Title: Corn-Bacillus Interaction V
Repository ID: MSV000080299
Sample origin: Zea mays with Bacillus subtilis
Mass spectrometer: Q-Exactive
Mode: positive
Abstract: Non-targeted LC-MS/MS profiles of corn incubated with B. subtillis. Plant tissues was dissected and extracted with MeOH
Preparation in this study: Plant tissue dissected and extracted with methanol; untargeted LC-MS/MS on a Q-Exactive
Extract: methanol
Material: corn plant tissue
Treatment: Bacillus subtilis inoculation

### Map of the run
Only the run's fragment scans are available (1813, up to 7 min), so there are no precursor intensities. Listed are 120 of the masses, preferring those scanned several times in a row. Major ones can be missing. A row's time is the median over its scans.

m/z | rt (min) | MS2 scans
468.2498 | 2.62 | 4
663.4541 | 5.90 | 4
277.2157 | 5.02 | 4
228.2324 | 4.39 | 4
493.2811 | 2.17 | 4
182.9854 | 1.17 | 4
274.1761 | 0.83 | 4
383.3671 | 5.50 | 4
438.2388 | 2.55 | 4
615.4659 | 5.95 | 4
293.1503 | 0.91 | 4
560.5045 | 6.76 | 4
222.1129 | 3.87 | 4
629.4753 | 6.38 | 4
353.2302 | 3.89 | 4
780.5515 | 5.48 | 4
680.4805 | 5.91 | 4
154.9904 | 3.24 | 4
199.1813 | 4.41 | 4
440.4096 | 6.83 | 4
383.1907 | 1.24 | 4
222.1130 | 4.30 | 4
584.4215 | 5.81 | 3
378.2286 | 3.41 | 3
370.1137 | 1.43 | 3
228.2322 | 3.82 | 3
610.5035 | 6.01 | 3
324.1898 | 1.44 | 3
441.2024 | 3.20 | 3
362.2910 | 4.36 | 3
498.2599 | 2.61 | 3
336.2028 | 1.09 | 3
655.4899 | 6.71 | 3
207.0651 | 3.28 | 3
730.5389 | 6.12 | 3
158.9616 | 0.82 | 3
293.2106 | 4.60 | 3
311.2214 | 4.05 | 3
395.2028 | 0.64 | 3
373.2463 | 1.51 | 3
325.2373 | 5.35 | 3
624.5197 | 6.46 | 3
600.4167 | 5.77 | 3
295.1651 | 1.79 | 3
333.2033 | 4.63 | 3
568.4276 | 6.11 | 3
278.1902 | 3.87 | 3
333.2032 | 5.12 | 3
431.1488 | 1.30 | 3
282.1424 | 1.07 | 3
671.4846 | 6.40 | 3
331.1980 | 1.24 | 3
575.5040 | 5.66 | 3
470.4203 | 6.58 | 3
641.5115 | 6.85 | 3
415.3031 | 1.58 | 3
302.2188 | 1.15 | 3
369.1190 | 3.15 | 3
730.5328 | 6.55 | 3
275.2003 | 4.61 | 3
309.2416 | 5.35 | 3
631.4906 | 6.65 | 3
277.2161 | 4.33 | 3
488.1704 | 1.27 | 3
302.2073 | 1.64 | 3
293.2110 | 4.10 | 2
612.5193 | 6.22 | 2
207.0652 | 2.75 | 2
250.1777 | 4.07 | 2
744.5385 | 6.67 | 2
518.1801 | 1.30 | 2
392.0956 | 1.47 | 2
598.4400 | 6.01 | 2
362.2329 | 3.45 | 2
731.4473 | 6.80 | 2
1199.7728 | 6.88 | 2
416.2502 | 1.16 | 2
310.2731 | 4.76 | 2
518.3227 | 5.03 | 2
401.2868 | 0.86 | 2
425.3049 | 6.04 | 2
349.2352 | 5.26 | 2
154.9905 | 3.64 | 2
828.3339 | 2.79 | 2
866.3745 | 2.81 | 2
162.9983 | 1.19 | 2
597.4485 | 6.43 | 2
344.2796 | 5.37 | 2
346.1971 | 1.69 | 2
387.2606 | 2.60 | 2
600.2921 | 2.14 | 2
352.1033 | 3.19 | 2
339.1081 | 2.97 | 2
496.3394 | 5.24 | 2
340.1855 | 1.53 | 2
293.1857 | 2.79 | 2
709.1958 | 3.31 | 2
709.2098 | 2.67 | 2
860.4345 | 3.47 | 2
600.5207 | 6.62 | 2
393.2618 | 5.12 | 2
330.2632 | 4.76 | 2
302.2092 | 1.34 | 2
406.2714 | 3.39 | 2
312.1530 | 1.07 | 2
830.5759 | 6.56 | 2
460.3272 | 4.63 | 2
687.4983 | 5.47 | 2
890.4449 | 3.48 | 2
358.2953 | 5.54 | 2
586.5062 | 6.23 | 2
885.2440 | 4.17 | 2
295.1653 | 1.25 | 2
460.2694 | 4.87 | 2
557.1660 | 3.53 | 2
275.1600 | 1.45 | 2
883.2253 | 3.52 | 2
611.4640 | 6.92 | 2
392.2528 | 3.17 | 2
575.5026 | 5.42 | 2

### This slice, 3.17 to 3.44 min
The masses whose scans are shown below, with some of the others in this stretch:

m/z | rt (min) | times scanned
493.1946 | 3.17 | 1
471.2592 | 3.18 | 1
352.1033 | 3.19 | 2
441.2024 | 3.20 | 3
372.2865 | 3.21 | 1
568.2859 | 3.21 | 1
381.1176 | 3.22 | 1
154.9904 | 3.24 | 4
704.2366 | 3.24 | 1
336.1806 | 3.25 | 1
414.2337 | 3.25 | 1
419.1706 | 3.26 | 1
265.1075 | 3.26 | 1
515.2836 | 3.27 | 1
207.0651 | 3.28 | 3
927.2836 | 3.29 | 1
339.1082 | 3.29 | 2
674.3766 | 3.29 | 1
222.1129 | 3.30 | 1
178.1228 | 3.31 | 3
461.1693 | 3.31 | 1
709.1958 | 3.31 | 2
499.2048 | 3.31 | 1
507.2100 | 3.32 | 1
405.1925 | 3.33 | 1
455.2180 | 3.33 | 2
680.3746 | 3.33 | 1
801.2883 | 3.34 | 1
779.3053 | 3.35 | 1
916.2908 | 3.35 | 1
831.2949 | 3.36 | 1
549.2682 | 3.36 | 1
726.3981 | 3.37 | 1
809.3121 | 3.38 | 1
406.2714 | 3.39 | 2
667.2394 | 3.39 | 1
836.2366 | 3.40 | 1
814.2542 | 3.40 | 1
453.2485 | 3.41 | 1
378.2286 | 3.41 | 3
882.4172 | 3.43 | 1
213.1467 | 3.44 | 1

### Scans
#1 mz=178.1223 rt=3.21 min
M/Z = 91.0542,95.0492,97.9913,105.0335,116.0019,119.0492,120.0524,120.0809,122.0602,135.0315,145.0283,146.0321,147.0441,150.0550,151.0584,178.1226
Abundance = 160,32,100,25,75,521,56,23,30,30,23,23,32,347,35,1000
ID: Ion formula C11H16NO+; adduct and structure open.

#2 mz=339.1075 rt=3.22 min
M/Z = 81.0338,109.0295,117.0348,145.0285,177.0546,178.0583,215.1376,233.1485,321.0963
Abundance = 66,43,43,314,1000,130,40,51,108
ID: [M+H-H2O]+ of C16H20O9; a weak lead is HY-N2723, COc1cc(C=CC(=O)OCC2OC(O)C(O)C(O)C2O)ccc1O or something close to it. Likely class: Cinnamic acids and derivatives.
Possible structures for C16H20O9 [M+H-H2O]+ (probability): HY-N2723, COc1cc(C=CC(=O)OCC2OC(O)C(O)C(O)C2O)ccc1O 0.19 | Feruloyl Hexoside, COc1cc(C=CC(=O)OC2OC(CO)C(O)C(O)C2O)ccc1O 0.14 | none of these 0.67

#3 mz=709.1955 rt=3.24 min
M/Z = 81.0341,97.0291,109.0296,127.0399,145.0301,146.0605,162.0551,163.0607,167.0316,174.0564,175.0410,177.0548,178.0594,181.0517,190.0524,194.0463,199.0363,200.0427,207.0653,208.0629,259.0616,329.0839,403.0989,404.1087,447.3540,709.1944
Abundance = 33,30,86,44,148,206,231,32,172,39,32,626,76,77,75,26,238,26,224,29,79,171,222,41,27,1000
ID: [M+Na]+ of C30H38O18; a weak lead is COc1cc(C=CC(=O)OC2C(O)C(CO)OC2(COC(C)=O)OC2OC(COC(C)=O)C(O)C(OC(C)=O)C2OC(C)=O)ccc1O or something close to it. Likely class: Carboxylic acids and derivatives.

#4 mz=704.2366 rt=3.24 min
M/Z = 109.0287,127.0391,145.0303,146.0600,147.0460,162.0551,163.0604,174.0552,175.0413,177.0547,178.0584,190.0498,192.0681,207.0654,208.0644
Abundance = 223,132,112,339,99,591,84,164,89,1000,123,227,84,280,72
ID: Appears at about the same time as scan 3, and together they fit one molecule, C30H38O18, as [M+Na]+ there and [M+NH4]+ here. That would make the ion C30H42NO18+.

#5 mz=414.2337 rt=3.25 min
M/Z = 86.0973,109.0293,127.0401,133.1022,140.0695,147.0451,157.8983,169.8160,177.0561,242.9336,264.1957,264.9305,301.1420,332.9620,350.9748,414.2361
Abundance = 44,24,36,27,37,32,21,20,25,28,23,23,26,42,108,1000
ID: Ion formula C21H33N3NaO4+; adduct and structure open. This ion alone may not settle the call.

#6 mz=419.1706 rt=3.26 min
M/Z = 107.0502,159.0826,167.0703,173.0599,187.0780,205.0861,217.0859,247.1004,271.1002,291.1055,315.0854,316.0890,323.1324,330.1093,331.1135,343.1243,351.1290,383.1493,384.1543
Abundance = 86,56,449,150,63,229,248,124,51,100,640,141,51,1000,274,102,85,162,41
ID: Likely syringaresinol, COc1cc(C2OCC3C(c4cc(OC)c(O)c(OC)c4)OCC23)cc(OC)c1O or a close isomer (C22H26O8, [M+H]+).
Possible structures for C22H26O8 [M+H]+ (probability): syringaresinol, COc1cc(C2OCC3C(c4cc(OC)c(O)c(OC)c4)OCC23)cc(OC)c1O 0.41 | none of these 0.59

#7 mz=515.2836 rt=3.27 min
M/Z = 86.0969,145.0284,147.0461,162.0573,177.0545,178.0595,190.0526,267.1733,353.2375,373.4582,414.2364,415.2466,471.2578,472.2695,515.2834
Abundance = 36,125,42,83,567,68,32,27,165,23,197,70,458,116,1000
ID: Best ion formula, uncertain: C24H44NaO10+. This scan alone may not settle the call.

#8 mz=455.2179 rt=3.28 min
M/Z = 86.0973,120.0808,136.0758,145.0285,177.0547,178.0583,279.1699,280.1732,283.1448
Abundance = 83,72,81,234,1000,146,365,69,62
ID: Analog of Diferuloyl putrescine (COc1cc(C=CC(=O)NCCCCNC(=O)C=Cc2ccc(O)c(OC)c2)ccc1O); mass difference +14.0157, +CH2. Formula C25H30N2O6, [M+H]+. The scaffold is a hypothesis.

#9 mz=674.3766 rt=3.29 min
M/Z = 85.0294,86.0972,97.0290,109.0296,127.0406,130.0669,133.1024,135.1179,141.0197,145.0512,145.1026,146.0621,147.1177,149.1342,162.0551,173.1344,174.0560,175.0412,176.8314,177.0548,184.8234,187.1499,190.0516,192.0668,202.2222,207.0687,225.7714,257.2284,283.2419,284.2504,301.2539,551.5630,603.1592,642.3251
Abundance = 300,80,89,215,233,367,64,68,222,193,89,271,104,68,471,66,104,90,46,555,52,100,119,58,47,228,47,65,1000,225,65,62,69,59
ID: Best ion formula, uncertain: C33H56NO13+. Likely class: Steroids and steroid derivatives.

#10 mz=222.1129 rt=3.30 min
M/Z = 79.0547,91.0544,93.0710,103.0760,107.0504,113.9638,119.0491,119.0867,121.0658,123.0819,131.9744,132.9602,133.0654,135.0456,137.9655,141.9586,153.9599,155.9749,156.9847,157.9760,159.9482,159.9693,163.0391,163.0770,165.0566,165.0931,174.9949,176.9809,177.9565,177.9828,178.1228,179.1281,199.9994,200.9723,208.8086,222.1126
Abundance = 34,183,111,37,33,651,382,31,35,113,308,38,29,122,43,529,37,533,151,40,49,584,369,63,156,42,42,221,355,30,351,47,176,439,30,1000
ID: Ion formula C12H16NO3+; adduct and structure open. This scan alone may not settle the call. Some main peaks are unassigned, so the spectrum may be mixed.

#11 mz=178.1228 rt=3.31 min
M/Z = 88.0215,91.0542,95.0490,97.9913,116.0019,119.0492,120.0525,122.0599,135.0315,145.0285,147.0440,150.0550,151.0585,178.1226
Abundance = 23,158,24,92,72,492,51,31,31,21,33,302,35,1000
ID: Ion formula C11H16NO+; adduct and structure open.

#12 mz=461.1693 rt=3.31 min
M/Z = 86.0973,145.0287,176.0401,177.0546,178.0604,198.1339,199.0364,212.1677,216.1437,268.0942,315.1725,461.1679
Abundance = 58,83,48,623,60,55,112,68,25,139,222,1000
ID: C24H26N2NaO6+; most likely C24H26N2O6 as [M+Na]+. No structure assigned. Likely class: Cinnamic acids and derivatives. This scan alone may not settle the call.
Possible structures for C24H26N2O6 [M+Na]+ (probability): COc1cc(C=CC(=O)NCC=CCNC(=O)C=Cc2ccc(O)c(OC)c2)ccc1O (in silico) 0.07 | COc1cc(C=CC(=O)NC2CCC2NC(=O)C=Cc2ccc(O)c(OC)c2)ccc1O (in silico) 0.04 | COc1ccc(C=CC(=O)NC2CC(NC(=O)C=Cc3ccc(OC)c(O)c3)C2)cc1O 0.03 | none of these 0.86

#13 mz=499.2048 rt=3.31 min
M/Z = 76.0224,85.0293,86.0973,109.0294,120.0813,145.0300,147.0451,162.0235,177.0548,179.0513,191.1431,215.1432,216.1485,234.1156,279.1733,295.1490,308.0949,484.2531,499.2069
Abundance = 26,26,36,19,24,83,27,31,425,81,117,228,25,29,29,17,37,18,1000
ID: Low-mass fragments fit 120.0813 C8H10N+, 86.0973 C5H12N+, 85.0293 C4H5O2+.

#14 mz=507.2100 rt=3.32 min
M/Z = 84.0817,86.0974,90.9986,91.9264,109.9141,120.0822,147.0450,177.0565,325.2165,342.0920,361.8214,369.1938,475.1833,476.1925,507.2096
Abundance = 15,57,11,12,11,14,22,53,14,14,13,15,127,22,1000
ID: Losses from the precursor: CH4O to 475.1833. Low-mass fragments fit 86.0974 C5H12N+, 84.0817 C5H10N+.

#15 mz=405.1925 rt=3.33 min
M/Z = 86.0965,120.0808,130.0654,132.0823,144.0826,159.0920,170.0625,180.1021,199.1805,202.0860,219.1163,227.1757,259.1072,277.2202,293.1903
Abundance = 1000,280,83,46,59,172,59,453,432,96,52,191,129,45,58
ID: Low-mass fragments fit 130.0654 C9H8N+, 120.0808 C8H10N+, 86.0965 C5H12N+.

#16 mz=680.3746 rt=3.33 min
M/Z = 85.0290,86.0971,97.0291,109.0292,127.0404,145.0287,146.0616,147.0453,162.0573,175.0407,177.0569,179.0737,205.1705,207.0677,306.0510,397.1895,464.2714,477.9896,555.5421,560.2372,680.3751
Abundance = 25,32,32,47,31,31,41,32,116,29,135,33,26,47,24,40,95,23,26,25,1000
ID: Low-mass fragments fit 109.0292 C6H5O2+, 97.0291 C5H5O2+, 86.0971 C5H12N+, 85.0290 C4H5O2+.

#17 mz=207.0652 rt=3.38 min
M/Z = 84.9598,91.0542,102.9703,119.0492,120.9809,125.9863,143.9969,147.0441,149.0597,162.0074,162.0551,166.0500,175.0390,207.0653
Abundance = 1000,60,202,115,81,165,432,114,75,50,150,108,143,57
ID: Reads as calcium adduct ion (CaC5H15N2O4+).

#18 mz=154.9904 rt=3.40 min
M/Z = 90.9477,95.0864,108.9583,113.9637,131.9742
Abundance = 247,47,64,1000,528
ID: Reads as iron adduct ion (FeC4H7N2O+).

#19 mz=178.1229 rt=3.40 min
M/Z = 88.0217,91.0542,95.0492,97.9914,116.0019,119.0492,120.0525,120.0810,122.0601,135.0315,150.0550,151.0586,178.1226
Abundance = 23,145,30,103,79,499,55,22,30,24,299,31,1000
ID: Ion formula C11H16NO+; adduct and structure open.

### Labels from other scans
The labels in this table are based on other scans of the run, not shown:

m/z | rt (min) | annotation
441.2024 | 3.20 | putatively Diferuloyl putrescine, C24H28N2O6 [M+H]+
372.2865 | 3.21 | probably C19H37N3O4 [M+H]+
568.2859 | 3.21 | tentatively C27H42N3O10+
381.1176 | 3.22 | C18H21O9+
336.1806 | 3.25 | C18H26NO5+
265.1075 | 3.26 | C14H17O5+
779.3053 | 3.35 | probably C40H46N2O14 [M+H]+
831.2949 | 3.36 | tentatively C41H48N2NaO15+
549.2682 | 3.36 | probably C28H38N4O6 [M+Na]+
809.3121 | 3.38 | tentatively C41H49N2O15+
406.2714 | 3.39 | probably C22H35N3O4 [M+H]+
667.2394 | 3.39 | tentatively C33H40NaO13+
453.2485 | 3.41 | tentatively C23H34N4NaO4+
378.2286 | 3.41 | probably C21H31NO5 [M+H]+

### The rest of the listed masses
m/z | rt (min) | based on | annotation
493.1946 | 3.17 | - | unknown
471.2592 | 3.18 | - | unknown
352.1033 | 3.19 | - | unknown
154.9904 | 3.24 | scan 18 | probably an iron adduct ion
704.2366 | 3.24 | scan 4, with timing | probably [M+NH4]+ of the molecule that gives 709.1958 (C30H38O18)
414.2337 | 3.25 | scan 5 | probably C21H33N3NaO4+
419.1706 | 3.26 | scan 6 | likely syringaresinol or an isomer, C22H26O8 [M+H]+
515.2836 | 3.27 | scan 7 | tentatively C24H44NaO10+
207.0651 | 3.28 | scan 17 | probably a calcium adduct ion
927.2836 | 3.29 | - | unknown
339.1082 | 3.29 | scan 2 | tentatively HY-N2723 or an isomer, C16H20O9 [M+H-H2O]+
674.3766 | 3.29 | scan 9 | tentatively C33H56NO13+
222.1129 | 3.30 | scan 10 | probably C12H16NO3+ (the spectrum may be mixed)
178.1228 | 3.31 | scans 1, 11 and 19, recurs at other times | C11H16NO+ (perhaps background, or a peak's tail)
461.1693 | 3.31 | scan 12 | probably C24H26N2O6 [M+Na]+
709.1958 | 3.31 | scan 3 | tentatively COc1cc(C=CC(=O)OC2C(O)C(CO)OC2(COC(C)=O)OC2OC(COC(C)=O)C(O)C(OC(C)=O)C2OC(C)=O)ccc1O or an isomer, C30H38O18 [M+Na]+
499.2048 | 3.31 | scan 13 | unknown
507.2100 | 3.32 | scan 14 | unknown
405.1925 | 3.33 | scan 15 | unknown
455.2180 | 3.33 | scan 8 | probably C25H30N2O6 [M+H]+
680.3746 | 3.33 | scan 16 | unknown
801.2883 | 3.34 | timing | probably [M+Na]+ of the molecule that gives 779.3053 (C40H46N2O14)
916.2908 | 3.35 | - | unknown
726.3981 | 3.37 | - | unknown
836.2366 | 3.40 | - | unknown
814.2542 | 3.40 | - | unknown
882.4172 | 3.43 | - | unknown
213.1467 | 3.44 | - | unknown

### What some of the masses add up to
- At 3.31 min, 2 masses probably come from one molecule, tentatively COc1cc(C=CC(=O)OC2C(O)C(CO)OC2(COC(C)=O)OC2OC(COC(C)=O)C(O)C(OC(C)=O)C2OC(C)=O)ccc1O or an isomer (C30H38O18): 709.1958 [M+Na]+ and 704.2366 [M+NH4]+.
- At 3.35 min, 2 masses probably come from one molecule, C40H46N2O14: 779.3053 [M+H]+ and 801.2883 [M+Na]+.